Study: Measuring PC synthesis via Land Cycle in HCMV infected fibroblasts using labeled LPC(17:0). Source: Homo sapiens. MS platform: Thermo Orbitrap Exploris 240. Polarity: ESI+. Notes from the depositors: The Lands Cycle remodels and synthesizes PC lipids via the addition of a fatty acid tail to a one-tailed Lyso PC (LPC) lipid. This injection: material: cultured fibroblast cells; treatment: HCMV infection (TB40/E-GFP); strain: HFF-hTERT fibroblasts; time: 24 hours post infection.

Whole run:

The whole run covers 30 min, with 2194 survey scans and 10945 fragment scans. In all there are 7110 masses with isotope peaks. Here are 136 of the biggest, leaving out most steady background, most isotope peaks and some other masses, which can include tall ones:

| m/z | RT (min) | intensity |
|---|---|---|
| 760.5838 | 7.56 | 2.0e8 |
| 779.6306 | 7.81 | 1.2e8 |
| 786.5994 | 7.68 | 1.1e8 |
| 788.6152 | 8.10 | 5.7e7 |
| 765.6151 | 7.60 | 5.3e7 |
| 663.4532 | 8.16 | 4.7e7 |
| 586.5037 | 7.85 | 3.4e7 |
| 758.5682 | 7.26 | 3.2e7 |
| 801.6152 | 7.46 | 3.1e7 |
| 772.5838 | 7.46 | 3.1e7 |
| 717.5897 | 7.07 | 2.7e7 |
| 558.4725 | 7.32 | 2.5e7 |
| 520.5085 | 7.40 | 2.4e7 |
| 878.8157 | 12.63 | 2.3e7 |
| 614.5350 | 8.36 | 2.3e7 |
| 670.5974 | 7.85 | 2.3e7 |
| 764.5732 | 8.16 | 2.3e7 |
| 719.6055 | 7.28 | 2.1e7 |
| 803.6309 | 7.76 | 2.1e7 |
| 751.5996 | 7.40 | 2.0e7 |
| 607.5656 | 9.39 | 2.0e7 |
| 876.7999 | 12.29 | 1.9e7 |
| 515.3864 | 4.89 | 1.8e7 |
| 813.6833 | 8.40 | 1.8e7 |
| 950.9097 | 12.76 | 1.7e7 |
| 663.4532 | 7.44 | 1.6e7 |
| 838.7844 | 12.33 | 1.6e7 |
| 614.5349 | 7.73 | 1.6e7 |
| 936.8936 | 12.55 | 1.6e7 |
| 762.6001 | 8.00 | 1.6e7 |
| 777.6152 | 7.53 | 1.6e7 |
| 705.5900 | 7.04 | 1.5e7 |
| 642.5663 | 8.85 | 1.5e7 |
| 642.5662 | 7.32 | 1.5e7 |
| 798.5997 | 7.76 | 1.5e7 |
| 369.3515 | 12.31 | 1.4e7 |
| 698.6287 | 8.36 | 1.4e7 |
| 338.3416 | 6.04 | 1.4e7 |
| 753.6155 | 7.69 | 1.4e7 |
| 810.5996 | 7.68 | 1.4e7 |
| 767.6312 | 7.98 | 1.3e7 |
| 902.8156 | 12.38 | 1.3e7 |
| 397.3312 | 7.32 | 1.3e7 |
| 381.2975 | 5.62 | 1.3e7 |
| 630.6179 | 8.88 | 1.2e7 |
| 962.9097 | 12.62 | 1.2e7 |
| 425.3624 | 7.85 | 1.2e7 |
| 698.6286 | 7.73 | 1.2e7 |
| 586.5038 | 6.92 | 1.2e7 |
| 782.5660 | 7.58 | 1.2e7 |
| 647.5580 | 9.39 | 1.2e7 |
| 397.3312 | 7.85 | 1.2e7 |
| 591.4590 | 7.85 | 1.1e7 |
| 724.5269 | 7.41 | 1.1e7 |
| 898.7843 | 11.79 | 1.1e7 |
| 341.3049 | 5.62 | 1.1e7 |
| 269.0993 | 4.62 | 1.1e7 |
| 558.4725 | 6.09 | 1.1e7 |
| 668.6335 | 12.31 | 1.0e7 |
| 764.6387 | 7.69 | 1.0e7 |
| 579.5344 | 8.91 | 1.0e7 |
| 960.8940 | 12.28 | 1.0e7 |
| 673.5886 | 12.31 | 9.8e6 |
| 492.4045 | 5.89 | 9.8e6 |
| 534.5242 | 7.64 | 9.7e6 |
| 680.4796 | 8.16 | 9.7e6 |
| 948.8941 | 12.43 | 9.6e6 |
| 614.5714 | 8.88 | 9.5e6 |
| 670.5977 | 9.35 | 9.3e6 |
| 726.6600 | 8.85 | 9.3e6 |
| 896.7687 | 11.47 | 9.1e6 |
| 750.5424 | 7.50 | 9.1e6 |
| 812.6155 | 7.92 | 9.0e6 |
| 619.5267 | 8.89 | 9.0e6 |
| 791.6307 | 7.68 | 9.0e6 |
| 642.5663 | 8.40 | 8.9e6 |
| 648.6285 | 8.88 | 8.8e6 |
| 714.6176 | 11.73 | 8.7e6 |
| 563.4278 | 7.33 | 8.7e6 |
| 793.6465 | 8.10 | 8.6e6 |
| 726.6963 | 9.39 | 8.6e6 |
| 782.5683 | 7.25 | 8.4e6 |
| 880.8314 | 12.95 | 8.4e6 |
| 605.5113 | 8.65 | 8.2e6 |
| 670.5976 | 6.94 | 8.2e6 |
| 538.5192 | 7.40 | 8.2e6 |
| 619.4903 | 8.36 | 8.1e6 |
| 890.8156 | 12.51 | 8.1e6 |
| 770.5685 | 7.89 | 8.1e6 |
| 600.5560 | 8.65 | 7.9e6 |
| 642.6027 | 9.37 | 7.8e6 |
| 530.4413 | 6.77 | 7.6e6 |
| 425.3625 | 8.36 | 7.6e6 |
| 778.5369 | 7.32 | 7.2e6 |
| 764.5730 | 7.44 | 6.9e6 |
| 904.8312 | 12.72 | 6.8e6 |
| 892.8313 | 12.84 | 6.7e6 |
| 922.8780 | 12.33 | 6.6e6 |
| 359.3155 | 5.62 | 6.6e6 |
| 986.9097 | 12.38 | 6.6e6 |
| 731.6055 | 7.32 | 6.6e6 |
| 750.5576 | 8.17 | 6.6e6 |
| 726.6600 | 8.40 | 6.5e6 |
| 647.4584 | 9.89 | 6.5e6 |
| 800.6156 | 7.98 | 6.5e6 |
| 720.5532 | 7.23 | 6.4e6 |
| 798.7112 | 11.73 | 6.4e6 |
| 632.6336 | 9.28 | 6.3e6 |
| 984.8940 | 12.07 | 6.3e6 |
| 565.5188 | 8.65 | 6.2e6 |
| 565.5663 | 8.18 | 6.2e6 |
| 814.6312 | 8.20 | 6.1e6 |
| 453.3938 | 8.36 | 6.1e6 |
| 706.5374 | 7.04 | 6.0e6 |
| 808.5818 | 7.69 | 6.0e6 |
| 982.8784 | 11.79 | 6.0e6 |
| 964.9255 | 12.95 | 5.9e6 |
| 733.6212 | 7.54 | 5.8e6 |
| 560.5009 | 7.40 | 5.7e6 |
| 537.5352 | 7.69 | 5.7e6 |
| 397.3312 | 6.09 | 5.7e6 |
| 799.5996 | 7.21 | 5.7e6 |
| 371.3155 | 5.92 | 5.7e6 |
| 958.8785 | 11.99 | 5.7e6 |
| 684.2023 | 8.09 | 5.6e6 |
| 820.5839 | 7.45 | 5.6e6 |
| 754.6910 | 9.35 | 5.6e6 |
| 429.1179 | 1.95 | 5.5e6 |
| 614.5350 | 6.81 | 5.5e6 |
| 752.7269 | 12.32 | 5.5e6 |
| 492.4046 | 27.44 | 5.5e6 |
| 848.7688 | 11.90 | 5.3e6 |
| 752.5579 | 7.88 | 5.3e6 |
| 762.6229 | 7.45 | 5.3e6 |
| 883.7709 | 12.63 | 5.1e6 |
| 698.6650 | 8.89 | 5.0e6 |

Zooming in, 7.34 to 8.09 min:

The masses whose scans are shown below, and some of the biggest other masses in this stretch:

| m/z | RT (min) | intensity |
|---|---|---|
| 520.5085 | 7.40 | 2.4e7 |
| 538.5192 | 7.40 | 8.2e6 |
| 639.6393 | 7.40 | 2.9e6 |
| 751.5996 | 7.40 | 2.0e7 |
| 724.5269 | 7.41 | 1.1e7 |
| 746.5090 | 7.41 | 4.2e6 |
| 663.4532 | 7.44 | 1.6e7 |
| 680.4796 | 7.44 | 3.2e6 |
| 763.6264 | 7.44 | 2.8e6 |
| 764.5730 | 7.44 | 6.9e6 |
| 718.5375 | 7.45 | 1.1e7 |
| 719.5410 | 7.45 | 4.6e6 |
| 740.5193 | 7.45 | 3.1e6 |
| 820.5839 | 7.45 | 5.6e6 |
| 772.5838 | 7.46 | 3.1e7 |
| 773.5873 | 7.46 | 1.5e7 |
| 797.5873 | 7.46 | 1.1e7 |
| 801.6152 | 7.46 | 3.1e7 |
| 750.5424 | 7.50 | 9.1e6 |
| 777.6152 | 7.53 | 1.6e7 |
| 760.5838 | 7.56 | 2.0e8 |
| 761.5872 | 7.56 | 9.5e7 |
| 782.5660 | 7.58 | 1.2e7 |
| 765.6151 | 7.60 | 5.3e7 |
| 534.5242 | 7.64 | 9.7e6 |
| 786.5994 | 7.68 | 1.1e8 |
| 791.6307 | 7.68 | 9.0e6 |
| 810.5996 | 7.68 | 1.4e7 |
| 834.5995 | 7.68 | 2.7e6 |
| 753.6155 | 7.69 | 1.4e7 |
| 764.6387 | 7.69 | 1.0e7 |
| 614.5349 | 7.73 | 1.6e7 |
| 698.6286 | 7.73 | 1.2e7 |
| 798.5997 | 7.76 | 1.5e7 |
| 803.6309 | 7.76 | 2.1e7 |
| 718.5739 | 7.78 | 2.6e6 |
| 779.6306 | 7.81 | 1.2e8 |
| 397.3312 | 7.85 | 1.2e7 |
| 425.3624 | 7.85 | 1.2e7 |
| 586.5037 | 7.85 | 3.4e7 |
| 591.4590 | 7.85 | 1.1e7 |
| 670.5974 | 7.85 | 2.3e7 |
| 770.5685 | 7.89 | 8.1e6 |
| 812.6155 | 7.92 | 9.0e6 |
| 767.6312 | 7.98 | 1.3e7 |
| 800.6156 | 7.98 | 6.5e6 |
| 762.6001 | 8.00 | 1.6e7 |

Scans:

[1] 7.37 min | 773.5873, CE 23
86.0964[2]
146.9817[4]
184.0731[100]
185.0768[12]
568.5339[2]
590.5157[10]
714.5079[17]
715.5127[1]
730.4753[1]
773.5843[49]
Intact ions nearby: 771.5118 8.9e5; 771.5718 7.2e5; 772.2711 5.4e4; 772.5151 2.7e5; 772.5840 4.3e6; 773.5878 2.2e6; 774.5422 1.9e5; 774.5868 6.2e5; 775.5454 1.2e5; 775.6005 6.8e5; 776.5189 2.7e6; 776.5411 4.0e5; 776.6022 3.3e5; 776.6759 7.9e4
Ion formula probably C43H83NO8P+.

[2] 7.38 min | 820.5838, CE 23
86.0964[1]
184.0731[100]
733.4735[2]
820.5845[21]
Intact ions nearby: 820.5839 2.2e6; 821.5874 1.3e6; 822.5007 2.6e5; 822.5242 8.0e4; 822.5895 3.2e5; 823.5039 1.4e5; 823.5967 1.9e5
Likely formula C47H82NO8P ([M+H]+, ion C47H83NO8P+). Likely class: Glycerophospholipids.

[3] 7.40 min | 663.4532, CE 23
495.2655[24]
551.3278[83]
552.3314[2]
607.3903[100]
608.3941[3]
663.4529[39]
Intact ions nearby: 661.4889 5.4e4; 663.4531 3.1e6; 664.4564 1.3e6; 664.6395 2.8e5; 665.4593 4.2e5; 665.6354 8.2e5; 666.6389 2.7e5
Losses from the precursor: C4H8 to 607.3903. Likely Tris(2,4-di-tert-butylphenyl)phosphate, CC(C)(C)c1ccc(OP(=O)(Oc2ccc(C(C)(C)C)cc2C(C)(C)C)Oc2ccc(C(C)(C)C)cc2C(C)(C)C)c(C(C)(C)C)c1 (C42H63O4P, [M+H]+). Likely class: Organic phosphoric acids and derivatives.
Chance of each structure for C42H63O4P [M+H]+:
- Tris(2,4-di-tert-butylphenyl)phosphate, CC(C)(C)c1ccc(OP(=O)(Oc2ccc(C(C)(C)C)cc2C(C)(C)C)Oc2ccc(C(C)(C)C)cc2C(C)(C)C)c(C(C)(C)C)c1, p=0.78
- none of these, p=0.22

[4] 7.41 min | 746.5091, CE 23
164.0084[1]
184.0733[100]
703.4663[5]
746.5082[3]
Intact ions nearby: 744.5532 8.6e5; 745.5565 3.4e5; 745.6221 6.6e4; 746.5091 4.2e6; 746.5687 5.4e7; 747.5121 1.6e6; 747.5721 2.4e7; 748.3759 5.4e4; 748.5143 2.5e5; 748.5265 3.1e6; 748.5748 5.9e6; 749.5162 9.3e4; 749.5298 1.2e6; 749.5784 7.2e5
Composition C41H74NNaO7P+; not identified further. Likely class: Glycerophospholipids. Another ion of the same compound would help confirm this.

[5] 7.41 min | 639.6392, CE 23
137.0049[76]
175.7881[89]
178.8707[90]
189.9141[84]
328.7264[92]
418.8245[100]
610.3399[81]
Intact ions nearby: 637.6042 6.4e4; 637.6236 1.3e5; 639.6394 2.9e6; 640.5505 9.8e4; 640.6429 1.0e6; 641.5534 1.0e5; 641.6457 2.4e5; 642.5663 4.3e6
Likely inorganic or metal-containing ion.

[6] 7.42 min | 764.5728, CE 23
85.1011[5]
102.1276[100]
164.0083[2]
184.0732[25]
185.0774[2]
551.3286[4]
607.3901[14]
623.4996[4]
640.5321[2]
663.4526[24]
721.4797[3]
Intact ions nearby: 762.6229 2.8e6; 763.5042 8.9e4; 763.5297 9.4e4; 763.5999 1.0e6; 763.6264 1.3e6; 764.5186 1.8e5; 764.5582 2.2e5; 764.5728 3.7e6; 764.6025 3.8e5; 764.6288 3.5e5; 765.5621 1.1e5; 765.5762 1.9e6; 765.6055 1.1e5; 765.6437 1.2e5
Unknown.

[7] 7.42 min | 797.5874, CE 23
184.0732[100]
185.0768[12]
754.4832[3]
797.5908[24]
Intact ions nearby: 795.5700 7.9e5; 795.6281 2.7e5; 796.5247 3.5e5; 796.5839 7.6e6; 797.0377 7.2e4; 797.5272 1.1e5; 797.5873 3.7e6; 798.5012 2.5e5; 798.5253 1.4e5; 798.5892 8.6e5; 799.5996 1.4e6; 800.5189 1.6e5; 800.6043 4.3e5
Ion formula probably C45H83NO8P+.

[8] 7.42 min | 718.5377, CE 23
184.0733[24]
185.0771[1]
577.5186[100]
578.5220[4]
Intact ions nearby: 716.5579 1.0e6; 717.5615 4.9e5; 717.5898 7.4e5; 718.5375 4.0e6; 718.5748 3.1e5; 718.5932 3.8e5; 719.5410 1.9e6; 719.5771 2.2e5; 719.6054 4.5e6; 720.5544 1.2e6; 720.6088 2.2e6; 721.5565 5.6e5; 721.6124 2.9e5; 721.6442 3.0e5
Composition C39H77NO8P+; not identified further. Likely class: Glycerophospholipids.

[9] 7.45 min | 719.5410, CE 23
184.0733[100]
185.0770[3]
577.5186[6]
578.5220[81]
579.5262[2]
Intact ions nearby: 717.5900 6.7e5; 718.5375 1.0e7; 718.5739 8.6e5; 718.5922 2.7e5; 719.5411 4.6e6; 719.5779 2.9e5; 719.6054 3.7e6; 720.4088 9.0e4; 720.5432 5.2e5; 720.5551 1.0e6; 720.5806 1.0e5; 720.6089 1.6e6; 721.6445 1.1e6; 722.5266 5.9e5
Losses from the precursor: C2H8NO4P to 578.5220. Composition C39H77NO8P+; not identified further. Likely class: Glycerophospholipids. What was isolated is the M+1 isotope of that ion.

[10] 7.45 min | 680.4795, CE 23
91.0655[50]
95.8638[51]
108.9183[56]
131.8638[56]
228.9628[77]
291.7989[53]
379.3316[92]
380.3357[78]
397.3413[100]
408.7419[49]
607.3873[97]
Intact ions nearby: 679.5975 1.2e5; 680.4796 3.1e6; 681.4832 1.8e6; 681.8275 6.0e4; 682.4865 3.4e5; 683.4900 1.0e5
Composition C42H67NO4P+; not identified further. Another ion of the same compound would help confirm this.

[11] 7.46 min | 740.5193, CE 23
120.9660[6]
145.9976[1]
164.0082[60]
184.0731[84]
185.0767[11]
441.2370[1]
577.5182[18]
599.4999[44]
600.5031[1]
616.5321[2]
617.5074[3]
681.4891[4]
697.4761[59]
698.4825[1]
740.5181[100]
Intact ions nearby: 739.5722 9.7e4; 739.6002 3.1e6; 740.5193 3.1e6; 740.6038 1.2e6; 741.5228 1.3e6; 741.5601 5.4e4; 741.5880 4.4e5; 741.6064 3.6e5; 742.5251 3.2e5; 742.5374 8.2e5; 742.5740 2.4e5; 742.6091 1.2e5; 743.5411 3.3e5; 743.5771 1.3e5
Losses from the precursor: C2H8NO4P to 599.4999. Ion formula probably C39H76NNaO8P+. Likely class: Glycerophospholipids.

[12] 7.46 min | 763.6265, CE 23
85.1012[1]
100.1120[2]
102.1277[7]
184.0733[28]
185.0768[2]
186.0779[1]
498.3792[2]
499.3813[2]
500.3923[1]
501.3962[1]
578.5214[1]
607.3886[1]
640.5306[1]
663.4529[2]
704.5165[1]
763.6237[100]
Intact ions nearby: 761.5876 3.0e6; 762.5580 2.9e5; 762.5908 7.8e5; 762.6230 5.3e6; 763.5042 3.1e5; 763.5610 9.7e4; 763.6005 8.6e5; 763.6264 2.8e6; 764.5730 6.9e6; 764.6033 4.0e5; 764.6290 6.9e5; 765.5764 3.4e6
No confident match or formula.

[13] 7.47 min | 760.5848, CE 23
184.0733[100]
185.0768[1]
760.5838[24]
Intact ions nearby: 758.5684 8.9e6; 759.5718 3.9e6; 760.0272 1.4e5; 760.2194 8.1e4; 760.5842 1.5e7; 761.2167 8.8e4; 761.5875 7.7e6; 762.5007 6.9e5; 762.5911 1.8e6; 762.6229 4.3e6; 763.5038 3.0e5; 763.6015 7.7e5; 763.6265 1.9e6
Likely formula C42H82NO8P ([M+H]+, ion C42H83NO8P+). Likely class: Glycerophospholipids. A better scan would help confirm this.

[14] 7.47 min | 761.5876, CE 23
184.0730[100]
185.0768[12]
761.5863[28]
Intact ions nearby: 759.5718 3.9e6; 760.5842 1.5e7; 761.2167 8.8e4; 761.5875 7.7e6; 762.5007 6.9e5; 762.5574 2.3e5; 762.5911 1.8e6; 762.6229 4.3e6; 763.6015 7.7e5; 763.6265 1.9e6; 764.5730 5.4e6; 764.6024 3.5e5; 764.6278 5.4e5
Likely the lipid PC 34:1 (C42H82NO8P, [M+H]+). What was isolated is the M+1 isotope of that ion.

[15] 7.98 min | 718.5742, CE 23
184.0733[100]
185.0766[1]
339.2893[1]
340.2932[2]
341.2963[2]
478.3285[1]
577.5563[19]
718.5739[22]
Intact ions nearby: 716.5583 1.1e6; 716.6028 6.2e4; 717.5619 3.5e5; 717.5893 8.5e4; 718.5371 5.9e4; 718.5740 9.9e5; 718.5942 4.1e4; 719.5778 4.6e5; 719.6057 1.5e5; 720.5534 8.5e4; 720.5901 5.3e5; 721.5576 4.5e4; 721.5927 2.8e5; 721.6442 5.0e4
Composition C40H81NO7P+; not identified further. Likely class: Glycerophospholipids.

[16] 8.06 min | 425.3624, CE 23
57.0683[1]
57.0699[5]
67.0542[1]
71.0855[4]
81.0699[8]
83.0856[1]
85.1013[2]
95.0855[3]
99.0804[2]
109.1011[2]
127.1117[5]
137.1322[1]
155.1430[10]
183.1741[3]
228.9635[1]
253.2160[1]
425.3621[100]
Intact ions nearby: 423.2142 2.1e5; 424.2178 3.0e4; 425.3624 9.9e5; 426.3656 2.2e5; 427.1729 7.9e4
Composition C26H49O4+; not identified further. May be an in-source fragment.

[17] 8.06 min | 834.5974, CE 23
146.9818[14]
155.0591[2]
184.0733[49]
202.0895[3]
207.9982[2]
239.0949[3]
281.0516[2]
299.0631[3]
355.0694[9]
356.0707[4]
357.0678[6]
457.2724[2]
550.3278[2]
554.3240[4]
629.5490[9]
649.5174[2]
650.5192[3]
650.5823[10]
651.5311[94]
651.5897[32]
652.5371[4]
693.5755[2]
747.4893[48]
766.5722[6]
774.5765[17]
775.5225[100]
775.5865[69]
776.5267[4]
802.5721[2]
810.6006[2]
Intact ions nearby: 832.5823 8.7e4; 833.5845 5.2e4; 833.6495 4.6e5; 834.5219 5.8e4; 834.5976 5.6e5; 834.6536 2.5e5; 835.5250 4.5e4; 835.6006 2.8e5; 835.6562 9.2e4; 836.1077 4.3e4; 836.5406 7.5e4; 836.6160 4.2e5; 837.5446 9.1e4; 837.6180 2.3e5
Lipid PC 38:3 (C46H86NO8P, [M+Na]+); chains and positions are not fixed. Another ion of the same compound would help confirm this.

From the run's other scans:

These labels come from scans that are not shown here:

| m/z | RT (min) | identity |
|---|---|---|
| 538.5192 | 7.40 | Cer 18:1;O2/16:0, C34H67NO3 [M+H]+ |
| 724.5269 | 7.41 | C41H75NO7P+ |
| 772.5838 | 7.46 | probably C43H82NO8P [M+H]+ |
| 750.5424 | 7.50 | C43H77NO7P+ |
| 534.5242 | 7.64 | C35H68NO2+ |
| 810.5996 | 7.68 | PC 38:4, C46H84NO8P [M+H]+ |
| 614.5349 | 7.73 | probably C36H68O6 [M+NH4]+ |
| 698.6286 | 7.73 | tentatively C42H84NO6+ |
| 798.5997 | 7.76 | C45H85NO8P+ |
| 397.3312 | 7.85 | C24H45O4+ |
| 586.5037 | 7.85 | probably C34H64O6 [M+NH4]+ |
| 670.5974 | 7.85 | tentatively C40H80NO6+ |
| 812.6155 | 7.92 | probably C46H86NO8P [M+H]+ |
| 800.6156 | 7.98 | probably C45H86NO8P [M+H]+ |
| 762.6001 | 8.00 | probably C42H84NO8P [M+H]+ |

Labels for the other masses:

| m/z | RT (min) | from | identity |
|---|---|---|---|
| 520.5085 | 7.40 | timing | probably [M+H-H2O]+ of the molecule that gives 538.5192 (Cer 18:1;O2/16:0) |
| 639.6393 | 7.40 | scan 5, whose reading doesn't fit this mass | unassigned |
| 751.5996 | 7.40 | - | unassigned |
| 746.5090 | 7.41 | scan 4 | probably C41H74NNaO7P+ |
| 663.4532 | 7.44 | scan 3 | likely Tris(2,4-di-tert-butylphenyl)phosphate, C42H63O4P [M+H]+, usually a lab contaminant |
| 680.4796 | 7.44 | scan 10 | probably C42H67NO4P+ |
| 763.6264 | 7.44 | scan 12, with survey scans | probably an isotope peak of 762.6229 |
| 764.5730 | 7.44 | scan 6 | unassigned |
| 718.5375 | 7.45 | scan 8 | C39H77NO8P+ |
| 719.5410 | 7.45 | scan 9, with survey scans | probably an isotope peak of 718.5375 |
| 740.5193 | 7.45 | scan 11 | tentatively C39H76NNaO8P+ |
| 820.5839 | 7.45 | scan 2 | probably C47H82NO8P [M+H]+ |
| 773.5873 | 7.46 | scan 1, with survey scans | probably an isotope peak of 772.5838 |
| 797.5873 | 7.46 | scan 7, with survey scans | probably an isotope peak of 796.5839 |
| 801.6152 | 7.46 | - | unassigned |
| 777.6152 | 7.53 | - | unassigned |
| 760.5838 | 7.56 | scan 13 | probably C42H82NO8P [M+H]+ |
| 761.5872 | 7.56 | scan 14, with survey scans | probably an isotope peak of 760.5838 |
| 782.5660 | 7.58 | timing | probably [M+Na]+ of the molecule that gives 760.5838 (C42H82NO8P) |
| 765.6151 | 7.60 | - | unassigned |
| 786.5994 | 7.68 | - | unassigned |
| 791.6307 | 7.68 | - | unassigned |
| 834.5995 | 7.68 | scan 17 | likely PC 38:3, C46H86NO8P [M+Na]+ |
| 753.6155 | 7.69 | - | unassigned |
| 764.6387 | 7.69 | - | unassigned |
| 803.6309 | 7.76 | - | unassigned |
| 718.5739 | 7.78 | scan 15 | C40H81NO7P+ |
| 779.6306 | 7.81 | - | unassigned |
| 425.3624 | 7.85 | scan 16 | C26H49O4+ |
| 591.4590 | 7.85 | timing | probably [M+Na]+ of the molecule that gives 586.5037 (C34H64O6) |
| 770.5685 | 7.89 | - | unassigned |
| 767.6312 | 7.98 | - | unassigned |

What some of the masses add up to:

- At 7.40 min, 2 masses probably come from one molecule, Cer 18:1;O2/16:0 (C34H67NO3): 538.5192 [M+H]+ and 520.5085 [M+H-H2O]+.
- At 7.56 min, 2 masses probably come from one molecule, C42H82NO8P: 760.5838 [M+H]+ and 782.5660 [M+Na]+.
- At 7.85 min, 2 masses probably come from one molecule, C34H64O6: 586.5037 [M+NH4]+ and 591.4590 [M+Na]+.